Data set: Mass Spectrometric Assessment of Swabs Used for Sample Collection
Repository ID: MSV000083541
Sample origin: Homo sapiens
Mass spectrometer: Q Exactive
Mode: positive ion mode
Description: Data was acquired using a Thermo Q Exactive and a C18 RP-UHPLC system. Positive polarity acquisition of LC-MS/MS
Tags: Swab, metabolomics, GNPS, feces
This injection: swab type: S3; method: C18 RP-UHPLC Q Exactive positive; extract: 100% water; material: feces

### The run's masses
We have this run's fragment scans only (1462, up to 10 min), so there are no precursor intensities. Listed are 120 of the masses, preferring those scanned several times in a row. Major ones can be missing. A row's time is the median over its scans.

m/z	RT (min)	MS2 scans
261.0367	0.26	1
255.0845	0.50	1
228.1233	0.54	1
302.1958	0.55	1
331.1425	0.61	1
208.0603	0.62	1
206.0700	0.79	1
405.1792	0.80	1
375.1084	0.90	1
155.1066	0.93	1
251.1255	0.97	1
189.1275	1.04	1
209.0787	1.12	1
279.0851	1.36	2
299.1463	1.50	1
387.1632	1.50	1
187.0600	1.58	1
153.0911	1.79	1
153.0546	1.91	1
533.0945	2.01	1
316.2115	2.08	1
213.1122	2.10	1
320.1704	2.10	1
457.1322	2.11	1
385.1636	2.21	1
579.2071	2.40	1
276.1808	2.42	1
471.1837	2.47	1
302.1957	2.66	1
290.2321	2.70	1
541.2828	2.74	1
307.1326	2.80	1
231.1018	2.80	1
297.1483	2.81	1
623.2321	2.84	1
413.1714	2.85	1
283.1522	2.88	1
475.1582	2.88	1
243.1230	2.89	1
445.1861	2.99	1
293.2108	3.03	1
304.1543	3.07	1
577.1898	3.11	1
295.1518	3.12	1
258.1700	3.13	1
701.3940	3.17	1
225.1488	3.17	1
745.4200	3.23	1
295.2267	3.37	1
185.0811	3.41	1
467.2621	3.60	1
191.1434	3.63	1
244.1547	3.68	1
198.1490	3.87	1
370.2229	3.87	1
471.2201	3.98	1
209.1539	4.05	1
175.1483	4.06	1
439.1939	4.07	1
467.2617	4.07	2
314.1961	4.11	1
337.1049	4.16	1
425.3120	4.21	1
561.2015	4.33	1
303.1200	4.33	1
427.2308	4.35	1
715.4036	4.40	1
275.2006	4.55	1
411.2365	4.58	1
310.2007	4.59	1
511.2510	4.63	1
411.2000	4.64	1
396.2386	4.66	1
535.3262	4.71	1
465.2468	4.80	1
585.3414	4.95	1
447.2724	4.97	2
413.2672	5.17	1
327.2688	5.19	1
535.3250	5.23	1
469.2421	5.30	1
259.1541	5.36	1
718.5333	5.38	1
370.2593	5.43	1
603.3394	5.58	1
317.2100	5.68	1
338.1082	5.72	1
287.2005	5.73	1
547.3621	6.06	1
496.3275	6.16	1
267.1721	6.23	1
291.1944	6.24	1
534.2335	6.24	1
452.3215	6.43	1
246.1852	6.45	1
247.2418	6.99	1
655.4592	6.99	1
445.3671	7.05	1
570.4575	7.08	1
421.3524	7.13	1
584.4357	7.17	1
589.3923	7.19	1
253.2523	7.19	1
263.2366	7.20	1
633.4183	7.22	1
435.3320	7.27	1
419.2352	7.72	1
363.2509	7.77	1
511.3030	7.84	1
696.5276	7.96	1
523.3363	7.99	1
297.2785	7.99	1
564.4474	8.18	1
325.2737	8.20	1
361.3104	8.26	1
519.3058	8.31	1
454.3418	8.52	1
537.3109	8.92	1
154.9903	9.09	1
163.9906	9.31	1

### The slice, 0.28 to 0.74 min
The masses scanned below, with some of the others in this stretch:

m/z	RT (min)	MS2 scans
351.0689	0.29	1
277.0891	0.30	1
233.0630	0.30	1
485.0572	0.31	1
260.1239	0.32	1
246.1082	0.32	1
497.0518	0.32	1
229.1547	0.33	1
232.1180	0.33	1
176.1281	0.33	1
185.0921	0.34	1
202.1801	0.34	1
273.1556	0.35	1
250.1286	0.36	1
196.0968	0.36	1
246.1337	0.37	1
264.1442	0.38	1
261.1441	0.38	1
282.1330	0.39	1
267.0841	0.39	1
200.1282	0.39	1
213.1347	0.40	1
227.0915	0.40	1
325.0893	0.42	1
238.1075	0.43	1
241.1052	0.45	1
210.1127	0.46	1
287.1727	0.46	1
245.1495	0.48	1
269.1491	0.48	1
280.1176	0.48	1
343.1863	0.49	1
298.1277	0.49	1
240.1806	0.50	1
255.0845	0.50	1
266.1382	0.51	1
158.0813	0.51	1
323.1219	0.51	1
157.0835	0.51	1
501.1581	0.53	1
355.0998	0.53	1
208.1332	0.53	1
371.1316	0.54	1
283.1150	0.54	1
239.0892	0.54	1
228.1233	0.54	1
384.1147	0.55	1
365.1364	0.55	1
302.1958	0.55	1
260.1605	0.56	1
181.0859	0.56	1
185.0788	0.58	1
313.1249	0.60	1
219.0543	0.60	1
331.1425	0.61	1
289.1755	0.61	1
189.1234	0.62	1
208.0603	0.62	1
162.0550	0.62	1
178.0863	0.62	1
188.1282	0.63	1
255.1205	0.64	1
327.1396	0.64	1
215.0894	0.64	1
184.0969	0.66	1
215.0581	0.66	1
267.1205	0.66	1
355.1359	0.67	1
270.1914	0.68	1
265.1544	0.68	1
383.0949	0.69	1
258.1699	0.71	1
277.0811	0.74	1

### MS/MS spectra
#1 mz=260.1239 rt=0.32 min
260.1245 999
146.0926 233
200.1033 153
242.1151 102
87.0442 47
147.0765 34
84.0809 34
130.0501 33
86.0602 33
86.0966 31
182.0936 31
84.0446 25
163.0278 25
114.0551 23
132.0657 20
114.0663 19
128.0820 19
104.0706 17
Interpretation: Ion formula C10H18N3O5+; adduct and structure open.
Annotated peaks:
- 84.0446 C4H6NO+ loss of C6H12N2O4
- 84.0809 C5H10N+ loss of C5H8N2O5
- 86.0602 C4H8NO+ loss of C6H10N2O4
- 86.0966 C5H12N+ loss of C5H6N2O5
- 87.0442 C4H7O2+ loss of C6H11N3O3
- 104.0706 C4H10NO2+ loss of C6H8N2O3
- 114.0551 C5H8NO2+ loss of C5H10N2O3
- 114.0663 C4H8N3O+ loss of C6H10O4
- 128.0820 C5H10N3O+ loss of C5H8O4
- 130.0501 C5H8NO3+ loss of C5H10N2O2
- 132.0657 C5H10NO3+ loss of C5H8N2O2
- 146.0926 C5H12N3O2+ loss of C5H6O3
- 147.0765 C5H11N2O3+ loss of C5H7NO2
- 200.1033 C8H14N3O3+ loss of C2H4O2
- 260.1245 C10H18N3O5+ (precursor)

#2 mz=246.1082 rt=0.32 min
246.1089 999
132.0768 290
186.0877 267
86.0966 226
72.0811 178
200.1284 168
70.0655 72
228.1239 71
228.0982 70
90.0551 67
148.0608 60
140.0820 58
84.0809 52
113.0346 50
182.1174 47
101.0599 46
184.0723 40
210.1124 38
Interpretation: Likely formula C9H15N3O5 ([M+H]+, ion C9H16N3O5+).
Annotated peaks:
- 70.0655 C4H8N+ loss of C5H8N2O5
- 72.0811 C4H10N+ loss of C5H6N2O5
- 84.0809 C5H10N+ loss of C4H6N2O5
- 86.0966 C5H12N+ loss of C4H4N2O5
- 90.0551 C3H8NO2+ loss of C6H8N2O3
- 101.0599 C5H9O2+ loss of C4H7N3O3
- 113.0346 C4H5N2O2+ loss of C5H11NO3
- 132.0768 C4H10N3O2+ loss of C5H6O3
- 140.0820 C6H10N3O+ loss of C3H6O4
- 148.0608 C5H10NO4+ loss of C4H6N2O
- 186.0877 C7H12N3O3+ loss of C2H4O2
- 228.0982 C9H14N3O4+ loss of H2O
- 246.1089 C9H16N3O5+ (precursor)

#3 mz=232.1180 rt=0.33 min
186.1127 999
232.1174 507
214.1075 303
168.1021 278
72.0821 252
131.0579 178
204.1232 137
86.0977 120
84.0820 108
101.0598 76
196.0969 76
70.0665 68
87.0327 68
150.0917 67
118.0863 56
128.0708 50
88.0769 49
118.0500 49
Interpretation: Ion formula C10H18NO5+; adduct and structure open.
Annotated peaks:
- 101.0598 C5H9O2+ loss of C5H9NO3
- 118.0500 C4H8NO3+ loss of C6H10O2
- 118.0863 C5H12NO2+ loss of C5H6O3
- 128.0708 C6H10NO2+ loss of C4H8O3
- 150.0917 C9H12NO+
- 168.1021 C9H14NO2+ loss of CH2O2 + H2O
- 186.1127 C9H16NO3+ loss of CH2O2
- 196.0969 C10H14NO3+ loss of 2 H2O
- 204.1232 C9H18NO4+ loss of CO
- 214.1075 C10H16NO4+ loss of H2O
- 232.1174 C10H18NO5+ (precursor)

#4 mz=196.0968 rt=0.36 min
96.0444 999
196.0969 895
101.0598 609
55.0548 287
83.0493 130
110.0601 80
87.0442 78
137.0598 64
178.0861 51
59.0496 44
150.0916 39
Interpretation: Ion formula C10H14NO3+; adduct and structure open.
Annotated peaks:
- 55.0548 C4H7+ loss of C6H7NO3
- 59.0496 C3H7O+ loss of C7H7NO2
- 83.0493 C5H7O+ loss of C5H7NO2
- 87.0442 C4H7O2+ loss of C6H7NO
- 96.0444 C5H6NO+ loss of C5H8O2
- 101.0598 C5H9O2+ loss of C5H5NO
- 110.0601 C6H8NO+ loss of C4H6O2
- 137.0598 C8H9O2+ loss of C2H5NO
- 178.0861 C10H12NO2+ loss of H2O
- 196.0969 C10H14NO3+ (precursor)

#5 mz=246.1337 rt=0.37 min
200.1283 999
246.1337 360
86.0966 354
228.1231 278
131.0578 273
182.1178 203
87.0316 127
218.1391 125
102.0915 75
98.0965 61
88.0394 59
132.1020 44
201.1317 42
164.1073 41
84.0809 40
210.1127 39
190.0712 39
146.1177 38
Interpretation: Ion formula C11H20NO5+; adduct and structure open.
Annotated peaks:
- 84.0809 C5H10N+ loss of C6H10O5
- 86.0966 C5H12N+ loss of C6H8O5
- 88.0394 C3H6NO2+ loss of C8H14O3
- 98.0965 C6H12N+ loss of C5H8O5
- 102.0915 C5H12NO+ loss of C6H8O4
- 132.1020 C6H14NO2+ loss of C5H6O3
- 164.1073 C10H14NO+
- 182.1178 C10H16NO2+ loss of CH2O2 + H2O
- 200.1283 C10H18NO3+ loss of CH2O2
- 218.1391 C10H20NO4+ loss of CO
- 228.1231 C11H18NO4+ loss of H2O
- 246.1337 C11H20NO5+ (precursor)

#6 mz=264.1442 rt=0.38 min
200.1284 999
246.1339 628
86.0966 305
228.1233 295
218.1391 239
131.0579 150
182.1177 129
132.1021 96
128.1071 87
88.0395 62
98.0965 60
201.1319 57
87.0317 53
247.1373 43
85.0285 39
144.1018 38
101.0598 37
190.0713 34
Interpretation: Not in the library, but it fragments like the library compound (CC(C)(C)C(N)C(=O)OCC(=O)C(O)C(O)C(O)CO) offset by -30.0106 = -CH2O. Formula C11H21NO6, [M+H]+. The scaffold is a hypothesis.
Annotated peaks:
- 85.0285 C4H5O2+ loss of C7H17NO4
- 86.0966 C5H12N+ loss of C6H10O6
- 98.0965 C6H12N+ loss of C5H10O6
- 128.1071 C7H14NO+ loss of C4H8O5
- 132.1021 C6H14NO2+ loss of C5H8O4
- 144.1018 C7H14NO2+ loss of C4H8O4
- 182.1177 C10H16NO2+
- 200.1284 C10H18NO3+ loss of CH2O2 + H2O
- 218.1391 C10H20NO4+ loss of CH2O2
- 228.1233 C11H18NO4+ loss of 2 H2O
- 246.1339 C11H20NO5+ loss of H2O

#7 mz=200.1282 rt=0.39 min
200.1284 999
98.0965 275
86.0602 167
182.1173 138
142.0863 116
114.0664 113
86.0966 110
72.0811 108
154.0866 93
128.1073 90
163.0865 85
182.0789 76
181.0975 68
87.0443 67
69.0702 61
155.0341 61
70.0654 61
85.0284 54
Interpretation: Ion formula C10H18NO3+; adduct and structure open.
Annotated peaks:
- 69.0702 C5H9+ loss of C5H9NO3
- 70.0654 C4H8N+ loss of C6H10O3
- 72.0811 C4H10N+ loss of C6H8O3
- 85.0284 C4H5O2+ loss of C6H13NO
- 86.0602 C4H8NO+ loss of C6H10O2
- 86.0966 C5H12N+ loss of C5H6O3
- 87.0443 C4H7O2+ loss of C6H11NO
- 98.0965 C6H12N+ loss of C4H6O3
- 128.1073 C7H14NO+ loss of C3H4O2
- 142.0863 C7H12NO2+ loss of C3H6O
- 154.0866 C8H12NO2+ loss of C2H6O
- 182.1173 C10H16NO2+ loss of H2O
- 200.1284 C10H18NO3+ (precursor)

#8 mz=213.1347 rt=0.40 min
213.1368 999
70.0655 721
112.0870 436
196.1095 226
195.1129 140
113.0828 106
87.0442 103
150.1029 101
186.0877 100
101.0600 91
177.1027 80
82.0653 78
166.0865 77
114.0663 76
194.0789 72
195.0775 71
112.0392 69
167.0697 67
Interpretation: Losses from the precursor: NH3 to 196.1095. Fragments with one fitting formula: 150.1029 C8H12N3+, 114.0663 C4H8N3O+, 112.0870 C5H10N3+, 112.0392 C5H6NO2+, 82.0653 C5H8N+, 70.0655 C4H8N+. No formula scored well. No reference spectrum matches.

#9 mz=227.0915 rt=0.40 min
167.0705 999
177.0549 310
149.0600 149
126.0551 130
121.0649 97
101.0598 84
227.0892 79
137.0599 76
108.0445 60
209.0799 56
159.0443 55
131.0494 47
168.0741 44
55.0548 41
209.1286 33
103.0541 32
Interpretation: Likely formula C11H14O5 ([M+H]+, ion C11H15O5+).
Annotated peaks:
- 55.0548 C4H7+ loss of C7H8O5
- 101.0598 C5H9O2+ loss of C6H6O3
- 121.0649 C8H9O+ loss of C3H6O4
- 131.0494 C9H7O+
- 137.0599 C8H9O2+ loss of C3H6O3
- 149.0600 C9H9O2+ loss of C2H6O3
- 159.0443 C10H7O2+
- 167.0705 C9H11O3+ loss of C2H4O2
- 177.0549 C10H9O3+
- 227.0892 C11H15O5+ (precursor)

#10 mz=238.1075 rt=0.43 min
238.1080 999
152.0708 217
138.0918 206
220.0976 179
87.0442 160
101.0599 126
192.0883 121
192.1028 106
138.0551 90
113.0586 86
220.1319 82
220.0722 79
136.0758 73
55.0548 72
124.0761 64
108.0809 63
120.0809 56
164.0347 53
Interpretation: Likely formula C12H15NO4 ([M+H]+, ion C12H16NO4+).
Annotated peaks:
- 55.0548 C4H7+ loss of C8H9NO4
- 87.0442 C4H7O2+ loss of C8H9NO2
- 101.0599 C5H9O2+ loss of C7H7NO2
- 108.0809 C7H10N+ loss of C5H6O4
- 120.0809 C8H10N+ loss of C4H6O4
- 124.0761 C7H10NO+ loss of C5H6O3
- 136.0758 C8H10NO+ loss of C4H6O3
- 138.0551 C7H8NO2+ loss of C5H8O2
- 138.0918 C8H12NO+ loss of C4H4O3
- 152.0708 C8H10NO2+ loss of C4H6O2
- 164.0347 C8H6NO3+ loss of C4H10O
- 192.1028 C11H14NO2+ loss of CH2O2
- 220.0976 C12H14NO3+ loss of H2O
- 238.1080 C12H16NO4+ (precursor)

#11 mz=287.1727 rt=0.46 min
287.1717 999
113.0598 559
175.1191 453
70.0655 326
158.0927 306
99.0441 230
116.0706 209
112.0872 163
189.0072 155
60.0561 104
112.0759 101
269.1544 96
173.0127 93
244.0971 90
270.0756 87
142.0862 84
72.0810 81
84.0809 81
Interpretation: Likely formula C12H22N4O4 ([M+H]+, ion C12H23N4O4+). Likely class: Carboxylic acids and derivatives.
Possible structures for C12H22N4O4 [M+H]+ (probability):
- CC(=O)CCCC(=O)NC(CCCNC(=N)N)C(=O)O (in silico) 0.13
- CCC(=O)CCC(=O)NC(CCCNC(=N)N)C(=O)O (in silico) 0.03
- none of these 0.84
Annotated peaks:
- 70.0655 C4H8N+
- 72.0810 C4H10N+
- 84.0809 C5H10N+
- 99.0441 C5H7O2+ loss of C7H16N4O2
- 112.0759 C6H10NO+ loss of C6H13N3O3
- 112.0872 C5H10N3+ loss of C7H13NO4
- 113.0598 C6H9O2+ loss of C6H14N4O2
- 116.0706 C5H10NO2+ loss of C7H13N3O2
- 142.0862 C7H12NO2+ loss of C5H11N3O2
- 158.0927 C6H12N3O2+ loss of C6H11NO2
- 175.1191 C6H15N4O2+ loss of C6H8O2
- 287.1717 C12H23N4O4+ (precursor)

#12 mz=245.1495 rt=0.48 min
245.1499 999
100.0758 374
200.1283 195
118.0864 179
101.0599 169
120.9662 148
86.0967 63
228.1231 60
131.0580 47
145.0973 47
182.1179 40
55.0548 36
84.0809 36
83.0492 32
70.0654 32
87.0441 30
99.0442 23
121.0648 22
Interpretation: Ion formula C11H21N2O4+; adduct and structure open.
Annotated peaks:
- 55.0548 C4H7+ loss of C7H14N2O4
- 70.0654 C4H8N+ loss of C7H13NO4
- 83.0492 C5H7O+ loss of C6H14N2O3
- 84.0809 C5H10N+ loss of C6H11NO4
- 86.0967 C5H12N+ loss of C6H9NO4
- 87.0441 C4H7O2+ loss of C7H14N2O2
- 99.0442 C5H7O2+ loss of C6H14N2O2
- 100.0758 C5H10NO+ loss of C6H11NO3
- 101.0599 C5H9O2+ loss of C6H12N2O2
- 118.0864 C5H12NO2+ loss of C6H9NO2
- 121.0648 C8H9O+
- 145.0973 C6H13N2O2+ loss of C5H8O2
- 182.1179 C10H16NO2+ loss of CH5NO2
- 200.1283 C10H18NO3+ loss of CH3NO
- 228.1231 C11H18NO4+ loss of NH3
- 245.1499 C11H21N2O4+ (precursor)

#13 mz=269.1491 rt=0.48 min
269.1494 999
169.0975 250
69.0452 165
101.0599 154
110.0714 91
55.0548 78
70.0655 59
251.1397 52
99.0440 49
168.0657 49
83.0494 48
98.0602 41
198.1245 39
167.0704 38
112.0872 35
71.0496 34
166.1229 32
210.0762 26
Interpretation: Best ion formula, uncertain: C13H21N2O4+. This ion alone may not settle the call.
Annotated peaks:
- 55.0548 C4H7+
- 69.0452 C3H5N2+
- 70.0655 C4H8N+ loss of C9H13NO4
- 83.0494 C5H7O+ loss of C8H14N2O3
- 98.0602 C5H8NO+ loss of C8H13NO3
- 99.0440 C5H7O2+ loss of C8H14N2O2
- 101.0599 C5H9O2+ loss of C8H12N2O2
- 166.1229 C10H16NO+ loss of C3H5NO3
- 167.0704 C9H11O3+ loss of C4H10N2O
- 168.0657 C8H10NO3+ loss of C5H11NO
- 169.0975 C8H13N2O2+ loss of C5H8O2
- 210.0762 C10H12NO4+ loss of C3H9N
- 251.1397 C13H19N2O3+ loss of H2O
- 269.1494 C13H21N2O4+ (precursor)

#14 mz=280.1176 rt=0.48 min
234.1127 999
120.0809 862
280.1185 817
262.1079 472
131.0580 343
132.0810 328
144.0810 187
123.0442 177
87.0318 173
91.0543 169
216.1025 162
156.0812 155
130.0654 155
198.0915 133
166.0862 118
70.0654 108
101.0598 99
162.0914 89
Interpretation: Ion formula C14H18NO5+; adduct and structure open.
Annotated peaks:
- 70.0654 C4H8N+
- 91.0543 C7H7+ loss of C7H11NO5
- 101.0598 C5H9O2+ loss of C9H9NO3
- 120.0809 C8H10N+ loss of C6H8O5
- 123.0442 C7H7O2+ loss of C7H11NO3
- 130.0654 C9H8N+ loss of C5H10O5
- 132.0810 C9H10N+ loss of C5H8O5
- 144.0810 C10H10N+ loss of C4H8O5
- 156.0812 C11H10N+ loss of C3H8O5
- 162.0914 C10H12NO+ loss of C4H6O4
- 166.0862 C9H12NO2+ loss of C5H6O3
- 198.0915 C13H12NO+
- 216.1025 C13H14NO2+ loss of CH2O2 + H2O
- 234.1127 C13H16NO3+ loss of CH2O2
- 262.1079 C14H16NO4+ loss of H2O
- 280.1185 C14H18NO5+ (precursor)

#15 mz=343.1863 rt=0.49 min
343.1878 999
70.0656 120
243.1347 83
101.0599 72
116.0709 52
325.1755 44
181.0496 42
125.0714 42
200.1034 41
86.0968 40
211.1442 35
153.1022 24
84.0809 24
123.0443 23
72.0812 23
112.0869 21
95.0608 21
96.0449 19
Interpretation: Likely formula C16H26N2O6 ([M+H]+, ion C16H27N2O6+).
Annotated peaks:
- 70.0656 C4H8N+
- 72.0812 C4H10N+
- 84.0809 C5H10N+
- 86.0968 C5H12N+
- 95.0608 C5H7N2+
- 96.0449 C5H6NO+
- 101.0599 C5H9O2+
- 116.0709 C5H10NO2+
- 123.0443 C7H7O2+
- 125.0714 C6H9N2O+
- 153.1022 C8H13N2O+ loss of C8H14O5
- 181.0496 C9H9O4+ loss of C7H18N2O2
- 211.1442 C11H19N2O2+ loss of C5H8O4
- 243.1347 C11H19N2O4+ loss of C5H8O2
- 325.1755 C16H25N2O5+ loss of H2O
- 343.1878 C16H27N2O6+ (precursor)

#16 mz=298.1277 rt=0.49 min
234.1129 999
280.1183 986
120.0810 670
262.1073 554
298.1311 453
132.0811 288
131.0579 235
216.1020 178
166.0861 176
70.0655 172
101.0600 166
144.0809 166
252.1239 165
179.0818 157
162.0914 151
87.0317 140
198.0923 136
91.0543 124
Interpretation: Likely formula C14H19NO6 ([M+H]+, ion C14H20NO6+).
Possible structures for C14H19NO6 [M+H]+ (probability):
- O=C(O)C(Cc1ccccc1)NCC1(O)OCC(O)C1O 0.24
- O=C(O)C(Cc1ccccc1)NCC(=O)C(O)C(O)CO 0.19
- none of these 0.57
Annotated peaks:
- 70.0655 C4H8N+
- 91.0543 C7H7+
- 101.0600 C5H9O2+ loss of C9H11NO4
- 120.0810 C8H10N+ loss of C6H10O6
- 132.0811 C9H10N+ loss of C5H10O6
- 144.0809 C10H10N+ loss of C4H10O6
- 162.0914 C10H12NO+ loss of C4H8O5
- 166.0861 C9H12NO2+ loss of C5H8O4
- 198.0923 C13H12NO+
- 216.1020 C13H14NO2+
- 234.1129 C13H16NO3+ loss of CH2O2 + H2O
- 252.1239 C13H18NO4+ loss of CH2O2
- 262.1073 C14H16NO4+ loss of 2 H2O
- 280.1183 C14H18NO5+ loss of H2O
- 298.1311 C14H20NO6+ (precursor)

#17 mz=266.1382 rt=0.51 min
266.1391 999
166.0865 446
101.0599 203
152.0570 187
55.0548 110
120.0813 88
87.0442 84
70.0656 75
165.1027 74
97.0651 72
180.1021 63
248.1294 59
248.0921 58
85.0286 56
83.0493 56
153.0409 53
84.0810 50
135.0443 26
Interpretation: Ion formula C14H20NO4+; adduct and structure open.
Annotated peaks:
- 55.0548 C4H7+
- 70.0656 C4H8N+ loss of C10H12O4
- 83.0493 C5H7O+ loss of C9H13NO3
- 84.0810 C5H10N+ loss of C9H10O4
- 85.0286 C4H5O2+ loss of C10H15NO2
- 87.0442 C4H7O2+ loss of C10H13NO2
- 97.0651 C6H9O+ loss of C8H11NO3
- 101.0599 C5H9O2+ loss of C9H11NO2
- 120.0813 C8H10N+ loss of C6H10O4
- 135.0443 C8H7O2+ loss of C6H13NO2
- 166.0865 C9H12NO2+ loss of C5H8O2
- 180.1021 C10H14NO2+ loss of C4H6O2
- 248.1294 C14H18NO3+ loss of H2O
- 266.1391 C14H20NO4+ (precursor)

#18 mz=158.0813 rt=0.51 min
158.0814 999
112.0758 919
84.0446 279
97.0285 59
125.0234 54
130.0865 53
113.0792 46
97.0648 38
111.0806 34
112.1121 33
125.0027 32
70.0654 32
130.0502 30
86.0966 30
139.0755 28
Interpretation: Ion formula C7H12NO3+; adduct and structure open.
Possible structures (probability):
- 2-(ethylamino)pentanedioic acid, CCNC(CCC(=O)O)C(=O)O as [M+H-H2O]+ 0.10
- 1-ethyl-5-oxopyrrolidine-2-carboxylic acid, CCN1C(=O)CCC1C(=O)O as [M+H]+ 0.06
- none of these 0.84
Annotated peaks:
- 84.0446 C4H6NO+ loss of C3H6O2
- 97.0285 C5H5O2+ loss of C2H7NO
- 97.0648 C6H9O+ loss of CH3NO2
- 112.0758 C6H10NO+ loss of CH2O2
- 130.0865 C6H12NO2+ loss of CO
- 158.0814 C7H12NO3+ (precursor)

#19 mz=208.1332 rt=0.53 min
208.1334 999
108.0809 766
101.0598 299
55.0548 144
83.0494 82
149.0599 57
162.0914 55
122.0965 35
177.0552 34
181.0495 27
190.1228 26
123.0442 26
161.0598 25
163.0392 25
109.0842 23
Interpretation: Ion formula C12H18NO2+; adduct and structure open.
Annotated peaks:
- 55.0548 C4H7+ loss of C8H11NO2
- 83.0494 C5H7O+ loss of C7H11NO
- 101.0598 C5H9O2+ loss of C7H9N
- 108.0809 C7H10N+ loss of C5H8O2
- 122.0965 C8H12N+ loss of C4H6O2
- 149.0599 C9H9O2+ loss of C3H9N
- 162.0914 C10H12NO+ loss of C2H6O
- 208.1334 C12H18NO2+ (precursor)

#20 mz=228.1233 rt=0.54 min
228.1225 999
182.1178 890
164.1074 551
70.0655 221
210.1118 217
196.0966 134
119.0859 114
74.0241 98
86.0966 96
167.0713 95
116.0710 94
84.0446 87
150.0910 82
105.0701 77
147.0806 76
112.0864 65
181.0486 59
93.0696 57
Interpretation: Likely formula C11H17NO4 ([M+H]+, ion C11H18NO4+).
Annotated peaks:
- 70.0655 C4H8N+ loss of C7H10O4
- 74.0241 C2H4NO2+ loss of C9H14O2
- 84.0446 C4H6NO+ loss of C7H12O3
- 86.0966 C5H12N+ loss of C6H6O4
- 93.0696 C7H9+ loss of C4H9NO4
- 105.0701 C8H9+ loss of C3H9NO4
- 116.0710 C5H10NO2+ loss of C6H8O2
- 119.0859 C9H11+ loss of C2H7NO4
- 147.0806 C10H11O+
- 150.0910 C9H12NO+ loss of C2H6O3
- 164.1074 C10H14NO+ loss of CH2O2 + H2O
- 167.0713 C9H11O3+ loss of C2H7NO
- 182.1178 C10H16NO2+ loss of CH2O2
- 196.0966 C10H14NO3+ loss of CH4O
- 210.1118 C11H16NO3+ loss of H2O
- 228.1225 C11H18NO4+ (precursor)

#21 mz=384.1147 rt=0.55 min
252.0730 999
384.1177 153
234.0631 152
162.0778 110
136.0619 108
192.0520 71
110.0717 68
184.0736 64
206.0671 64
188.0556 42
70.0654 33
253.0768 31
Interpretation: Neutral formula C14H17N5O8 ([M+H]+); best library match S-N6-succinyladenosine, SMILES O=C(O)CC(Nc1ncnc2c1ncn2C1OC(CO)C(O)C1O)C(=O)O.
Annotated peaks:
- 136.0619 C5H6N5+ protonated adenine
- 162.0778 C7H8N5+
- 188.0556 C7H10NO5+ loss of C7H8N4O3
- 192.0520 C7H6N5O2+ loss of C7H12O6
- 234.0631 C9H8N5O3+ loss of C5H10O5
- 252.0730 C9H10N5O4+ (*n1cnc2c(NC(CC(=O)O)C(=O)O)ncnc21)
- 384.1177 C14H18N5O8+ (precursor)

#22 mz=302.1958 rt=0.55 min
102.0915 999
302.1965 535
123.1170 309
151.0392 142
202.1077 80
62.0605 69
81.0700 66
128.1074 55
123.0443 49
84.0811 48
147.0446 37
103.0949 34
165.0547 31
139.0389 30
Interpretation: Best ion formula, uncertain: C15H28NO5+.
Possible structures for C15H27NO5 [M+H]+ (probability):
- CC1(C)CC(O)CC(C)(C)N1CCOC(=O)CCC(=O)O 0.41
- CC1(C)CC(OC(=O)CCC(=O)O)CC(C)(C)N1CCO 0.08
- none of these 0.51
Annotated peaks:
- 62.0605 C2H8NO+
- 81.0700 C6H9+
- 84.0811 C5H10N+
- 102.0915 C5H12NO+
- 123.0443 C7H7O2+
- 123.1170 C9H15+ loss of C6H13NO5
- 128.1074 C7H14NO+ loss of C8H14O4
- 151.0392 C8H7O3+
- 202.1077 C9H16NO4+ loss of C6H12O
- 302.1965 C15H28NO5+ (precursor)

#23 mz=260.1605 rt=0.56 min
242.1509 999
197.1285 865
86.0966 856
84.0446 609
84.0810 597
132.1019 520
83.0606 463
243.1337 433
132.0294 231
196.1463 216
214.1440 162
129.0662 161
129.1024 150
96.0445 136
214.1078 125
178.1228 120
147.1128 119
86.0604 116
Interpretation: Likely formula C11H21N3O4 ([M+H]+, ion C11H22N3O4+). Likely class: Carboxylic acids and derivatives.
Possible structures for C11H21N3O4 [M+H]+ (probability):
- Gln-Ile, CCC(C)C(NC(=O)C(N)CCC(N)=O)C(=O)O 0.10
- Gln-Leu, CC(C)CC(NC(=O)C(N)CCC(N)=O)C(=O)O 0.06
- none of these 0.84
Annotated peaks:
- 83.0606 C4H7N2+ loss of C7H15NO4
- 84.0446 C4H6NO+ loss of C7H16N2O3
- 84.0810 C5H10N+ loss of C6H12N2O4
- 86.0604 C4H8NO+ loss of C7H14N2O3
- 86.0966 C5H12N+ loss of C6H10N2O4
- 96.0445 C5H6NO+ loss of C6H16N2O3
- 129.0662 C5H9N2O2+ loss of C6H13NO2
- 129.1024 C6H13N2O+ loss of C5H9NO3
- 132.0294 C4H6NO4+ loss of C7H16N2
- 132.1019 C6H14NO2+ loss of C5H8N2O2
- 147.1128 C6H15N2O2+ loss of C5H7NO2
- 197.1285 C10H17N2O2+ loss of CH5NO2
- 214.1078 C10H16NO4+ loss of CH6N2
- 242.1509 C11H20N3O3+ loss of H2O
- 243.1337 C11H19N2O4+ loss of NH3

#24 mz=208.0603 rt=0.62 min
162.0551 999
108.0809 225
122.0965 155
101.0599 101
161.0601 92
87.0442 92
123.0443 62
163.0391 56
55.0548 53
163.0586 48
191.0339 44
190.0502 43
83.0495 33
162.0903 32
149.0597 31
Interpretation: Likely formula C10H9NO4 ([M+H]+, ion C10H10NO4+).
Possible structures for C10H9NO4 [M+H]+ (probability):
- 2-(5,6-dihydroxy-1H-indol-3-yl)acetic acid, O=C(O)Cc1c[nH]c2cc(O)c(O)cc12 0.04
- JS-1, O=C(O)C1Cc2cc(O)c(O)cc2C=N1 0.03
- 6,7-dihydro-5H-[1,3]dioxolo[4,5-f]indole-6-carboxylic acid, O=C(O)C1Cc2cc3c(cc2N1)OCO3 0.03
- none of these 0.90
Annotated peaks:
- 55.0548 C4H7+ loss of C6H3NO4
- 87.0442 C4H7O2+ loss of C6H3NO2
- 108.0809 C7H10N+ loss of C3O4
- 123.0443 C7H7O2+ loss of C3H3NO2
- 162.0551 C9H8NO2+ loss of CH2O2
- 163.0391 C9H7O3+ loss of CH3NO
- 190.0502 C10H8NO3+ loss of H2O
- 191.0339 C10H7O4+ loss of NH3

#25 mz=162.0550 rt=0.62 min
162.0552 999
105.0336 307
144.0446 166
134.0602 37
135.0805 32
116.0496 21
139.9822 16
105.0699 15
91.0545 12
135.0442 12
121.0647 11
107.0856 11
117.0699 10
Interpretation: Ion formula C9H8NO2+; adduct and structure open.
Annotated peaks:
- 91.0545 C7H7+ loss of C2HNO2
- 105.0336 C7H5O+ loss of C2H3NO
- 116.0496 C8H6N+ loss of CH2O2
- 134.0602 C8H8NO+ loss of CO
- 135.0442 C8H7O2+ loss of HCN
- 144.0446 C9H6NO+ loss of H2O
- 162.0552 C9H8NO2+ (precursor)

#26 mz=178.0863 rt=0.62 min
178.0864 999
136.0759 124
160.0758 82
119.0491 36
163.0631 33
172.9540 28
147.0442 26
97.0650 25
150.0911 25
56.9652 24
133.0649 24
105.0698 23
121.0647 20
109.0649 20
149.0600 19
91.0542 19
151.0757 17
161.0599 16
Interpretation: Ion formula C10H12NO2+; adduct and structure open.
Annotated peaks:
- 91.0542 C7H7+ loss of C3H5NO2
- 97.0650 C6H9O+ loss of C4H3NO
- 105.0698 C8H9+ loss of C2H3NO2
- 109.0649 C7H9O+ loss of C3H3NO
- 119.0491 C8H7O+ loss of C2H5NO
- 121.0647 C8H9O+ loss of C2H3NO
- 133.0649 C9H9O+ loss of CH3NO
- 136.0759 C8H10NO+ loss of C2H2O
- 147.0442 C9H7O2+ loss of CH5N
- 149.0600 C9H9O2+ loss of CH3N
- 150.0911 C9H12NO+ loss of CO
- 151.0757 C9H11O2+ loss of HCN
- 160.0758 C10H10NO+ loss of H2O
- 161.0599 C10H9O2+ loss of NH3
- 163.0631 C9H9NO2+•
- 178.0864 C10H12NO2+ (precursor)

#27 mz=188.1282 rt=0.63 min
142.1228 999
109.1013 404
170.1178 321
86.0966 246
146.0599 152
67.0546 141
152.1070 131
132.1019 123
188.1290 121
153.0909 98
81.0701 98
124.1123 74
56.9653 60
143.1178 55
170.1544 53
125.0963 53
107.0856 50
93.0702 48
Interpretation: Ion formula C9H18NO3+; adduct and structure open.
Annotated peaks:
- 67.0546 C5H7+ loss of C4H11NO3
- 81.0701 C6H9+ loss of C3H9NO3
- 86.0966 C5H12N+ loss of C4H6O3
- 93.0702 C7H9+
- 107.0856 C8H11+
- 109.1013 C8H13+ loss of CH5NO3
- 124.1123 C8H14N+ loss of CH2O2 + H2O
- 125.0963 C8H13O+ loss of CH5NO2
- 132.1019 C6H14NO2+ loss of C3H4O
- 142.1228 C8H16NO+ loss of CH2O2
- 152.1070 C9H14NO+ loss of 2 H2O
- 153.0909 C9H13O2+ loss of H2O + NH3
- 170.1178 C9H16NO2+ loss of H2O
- 188.1290 C9H18NO3+ (precursor)

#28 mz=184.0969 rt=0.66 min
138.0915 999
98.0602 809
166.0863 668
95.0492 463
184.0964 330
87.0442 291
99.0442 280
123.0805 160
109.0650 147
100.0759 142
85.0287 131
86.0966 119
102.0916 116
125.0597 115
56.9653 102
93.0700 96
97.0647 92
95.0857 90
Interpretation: Ion formula C9H14NO3+; adduct and structure open.
Annotated peaks:
- 85.0287 C4H5O2+ loss of C5H9NO
- 86.0966 C5H12N+ loss of C4H2O3
- 87.0442 C4H7O2+ loss of C5H7NO
- 93.0700 C7H9+ loss of C2H5NO3
- 95.0492 C6H7O+ loss of C3H7NO2
- 95.0857 C7H11+ loss of C2H3NO3
- 97.0647 C6H9O+ loss of C3H5NO2
- 98.0602 C5H8NO+ loss of C4H6O2
- 99.0442 C5H7O2+ loss of C4H7NO
- 100.0759 C5H10NO+ loss of C4H4O2
- 102.0916 C5H12NO+ loss of C4H2O2
- 109.0650 C7H9O+ loss of C2H5NO2
- 123.0805 C8H11O+ loss of CH3NO2
- 125.0597 C7H9O2+ loss of C2H5NO
- 138.0915 C8H12NO+ loss of CH2O2
- 166.0863 C9H12NO2+ loss of H2O
- 184.0964 C9H14NO3+ (precursor)

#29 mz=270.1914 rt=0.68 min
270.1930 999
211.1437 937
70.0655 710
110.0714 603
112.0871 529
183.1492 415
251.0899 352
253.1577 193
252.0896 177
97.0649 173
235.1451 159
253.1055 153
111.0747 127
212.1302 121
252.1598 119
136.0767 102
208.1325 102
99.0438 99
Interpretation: Fragments with one fitting formula: 112.0871 C5H10N3+, 110.0714 C5H8N3+, 70.0655 C4H8N+. No formula scored well. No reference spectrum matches.

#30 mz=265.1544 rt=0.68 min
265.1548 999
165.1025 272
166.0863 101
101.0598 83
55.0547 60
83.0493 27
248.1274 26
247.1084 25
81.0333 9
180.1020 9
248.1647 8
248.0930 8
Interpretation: Ion formula C14H21N2O3+; adduct and structure open.
Annotated peaks:
- 55.0547 C4H7+
- 83.0493 C5H7O+ loss of C9H14N2O2
- 101.0598 C5H9O2+ loss of C9H12N2O
- 165.1025 C9H13N2O+ loss of C5H8O2
- 166.0863 C9H12NO2+ loss of C5H9NO
- 248.1274 C14H18NO3+ loss of NH3
- 265.1548 C14H21N2O3+ (precursor)

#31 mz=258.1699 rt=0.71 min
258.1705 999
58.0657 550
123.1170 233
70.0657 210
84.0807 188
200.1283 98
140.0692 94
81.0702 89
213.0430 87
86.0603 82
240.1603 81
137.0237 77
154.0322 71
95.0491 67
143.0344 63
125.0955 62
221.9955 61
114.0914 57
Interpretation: Likely formula C13H23NO4 ([M+H]+, ion C13H24NO4+).
Possible structures for C13H23NO4 [M+H]+ (probability):
- 4-oxo-4-(2,2,6,6-tetramethylpiperidin-4-yl)oxybutanoic acid, CC1(C)CC(OC(=O)CCC(=O)O)CC(C)(C)N1 0.19
- COC(=O)CC(=O)OC1CC(C)(C)NC(C)(C)C1 0.08
- CN1C(C)(C)CC(OC(=O)CC(=O)O)CC1(C)C 0.03
- none of these 0.70
Annotated peaks:
- 58.0657 C3H8N+
- 70.0657 C4H8N+ loss of C9H16O4
- 81.0702 C6H9+ loss of C7H15NO4
- 84.0807 C5H10N+ loss of C8H14O4
- 86.0603 C4H8NO+ loss of C9H16O3
- 95.0491 C6H7O+ loss of C7H17NO3
- 114.0914 C6H12NO+ loss of C7H12O3
- 123.1170 C9H15+ loss of C4H9NO4
- 125.0955 C8H13O+ loss of C5H11NO3
- 137.0237 C7H5O3+
- 143.0344 C6H7O4+ loss of C7H17N
- 200.1283 C10H18NO3+ loss of C3H6O
- 240.1603 C13H22NO3+ loss of H2O
- 258.1705 C13H24NO4+ (precursor)

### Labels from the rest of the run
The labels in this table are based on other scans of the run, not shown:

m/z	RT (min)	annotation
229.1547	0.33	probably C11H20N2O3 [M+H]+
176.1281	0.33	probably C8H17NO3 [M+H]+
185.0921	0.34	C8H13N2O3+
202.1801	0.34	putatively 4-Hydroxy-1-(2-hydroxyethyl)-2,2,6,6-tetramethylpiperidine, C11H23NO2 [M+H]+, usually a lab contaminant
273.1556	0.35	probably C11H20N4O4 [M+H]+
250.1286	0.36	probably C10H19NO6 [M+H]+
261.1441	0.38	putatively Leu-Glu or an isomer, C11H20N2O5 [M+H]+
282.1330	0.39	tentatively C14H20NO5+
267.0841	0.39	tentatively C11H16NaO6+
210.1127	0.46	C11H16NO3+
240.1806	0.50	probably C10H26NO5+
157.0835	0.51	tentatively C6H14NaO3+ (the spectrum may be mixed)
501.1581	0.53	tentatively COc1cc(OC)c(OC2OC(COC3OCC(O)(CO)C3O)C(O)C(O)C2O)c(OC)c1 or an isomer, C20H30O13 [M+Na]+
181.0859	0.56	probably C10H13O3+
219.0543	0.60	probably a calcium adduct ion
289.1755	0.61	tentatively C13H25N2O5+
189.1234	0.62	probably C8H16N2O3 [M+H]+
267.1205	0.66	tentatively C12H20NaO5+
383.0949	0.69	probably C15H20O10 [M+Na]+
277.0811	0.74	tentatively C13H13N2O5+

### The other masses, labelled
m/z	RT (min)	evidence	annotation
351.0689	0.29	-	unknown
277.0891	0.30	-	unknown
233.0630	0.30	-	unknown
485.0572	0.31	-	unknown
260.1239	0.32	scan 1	C10H18N3O5+
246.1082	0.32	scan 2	probably C9H15N3O5 [M+H]+
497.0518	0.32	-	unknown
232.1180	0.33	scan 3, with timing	probably [M+H-H2O]+ of the molecule that gives 250.1286 (C10H19NO6)
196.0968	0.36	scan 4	C10H14NO3+
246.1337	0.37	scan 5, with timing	probably [M+H-H2O]+ of the molecule that gives 264.1442 (C11H21NO6)
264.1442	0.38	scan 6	probably C11H21NO6 [M+H]+
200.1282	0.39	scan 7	C10H18NO3+
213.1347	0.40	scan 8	unknown
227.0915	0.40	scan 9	probably C11H14O5 [M+H]+
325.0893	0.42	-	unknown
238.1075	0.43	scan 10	probably C12H15NO4 [M+H]+
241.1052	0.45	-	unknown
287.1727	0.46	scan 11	probably C12H22N4O4 [M+H]+
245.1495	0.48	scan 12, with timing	probably [M+NH4]+ of the molecule that gives 228.1233 (C11H17NO4)
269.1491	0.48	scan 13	tentatively C13H21N2O4+
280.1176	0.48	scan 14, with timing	probably [M+H-H2O]+ of the molecule that gives 298.1277 (C14H19NO6)
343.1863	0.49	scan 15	probably C16H26N2O6 [M+H]+
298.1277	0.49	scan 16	probably C14H19NO6 [M+H]+
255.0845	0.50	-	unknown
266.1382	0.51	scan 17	C14H20NO4+
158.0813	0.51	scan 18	C7H12NO3+
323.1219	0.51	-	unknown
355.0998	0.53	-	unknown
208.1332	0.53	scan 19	C12H18NO2+
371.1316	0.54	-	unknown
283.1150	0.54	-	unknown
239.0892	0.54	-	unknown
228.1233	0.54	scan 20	probably C11H17NO4 [M+H]+
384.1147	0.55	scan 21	putatively S-N6-succinyladenosine, C14H17N5O8 [M+H]+
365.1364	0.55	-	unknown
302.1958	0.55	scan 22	tentatively C15H28NO5+
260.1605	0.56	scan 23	probably C11H21N3O4 [M+H]+
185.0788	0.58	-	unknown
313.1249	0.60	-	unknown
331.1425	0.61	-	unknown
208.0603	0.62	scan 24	probably C10H9NO4 [M+H]+
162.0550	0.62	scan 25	C9H8NO2+
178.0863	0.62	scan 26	C10H12NO2+
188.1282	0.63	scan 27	C9H18NO3+
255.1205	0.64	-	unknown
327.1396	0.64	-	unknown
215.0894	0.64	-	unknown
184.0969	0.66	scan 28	C9H14NO3+
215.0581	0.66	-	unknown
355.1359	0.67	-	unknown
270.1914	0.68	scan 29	unknown
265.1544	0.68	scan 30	C14H21N2O3+
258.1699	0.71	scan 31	probably C13H23NO4 [M+H]+

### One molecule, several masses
- At 0.36 min, 2 masses probably come from one molecule, C10H19NO6: 250.1286 [M+H]+ and 232.1180 [M+H-H2O]+.
- At 0.38 min, 2 masses probably come from one molecule, C11H21NO6: 264.1442 [M+H]+ and 246.1337 [M+H-H2O]+.
- At 0.49 min, 2 masses probably come from one molecule, C14H19NO6: 298.1277 [M+H]+ and 280.1176 [M+H-H2O]+.
- At 0.54 min, 2 masses probably come from one molecule, C11H17NO4: 228.1233 [M+H]+ and 245.1495 [M+NH4]+.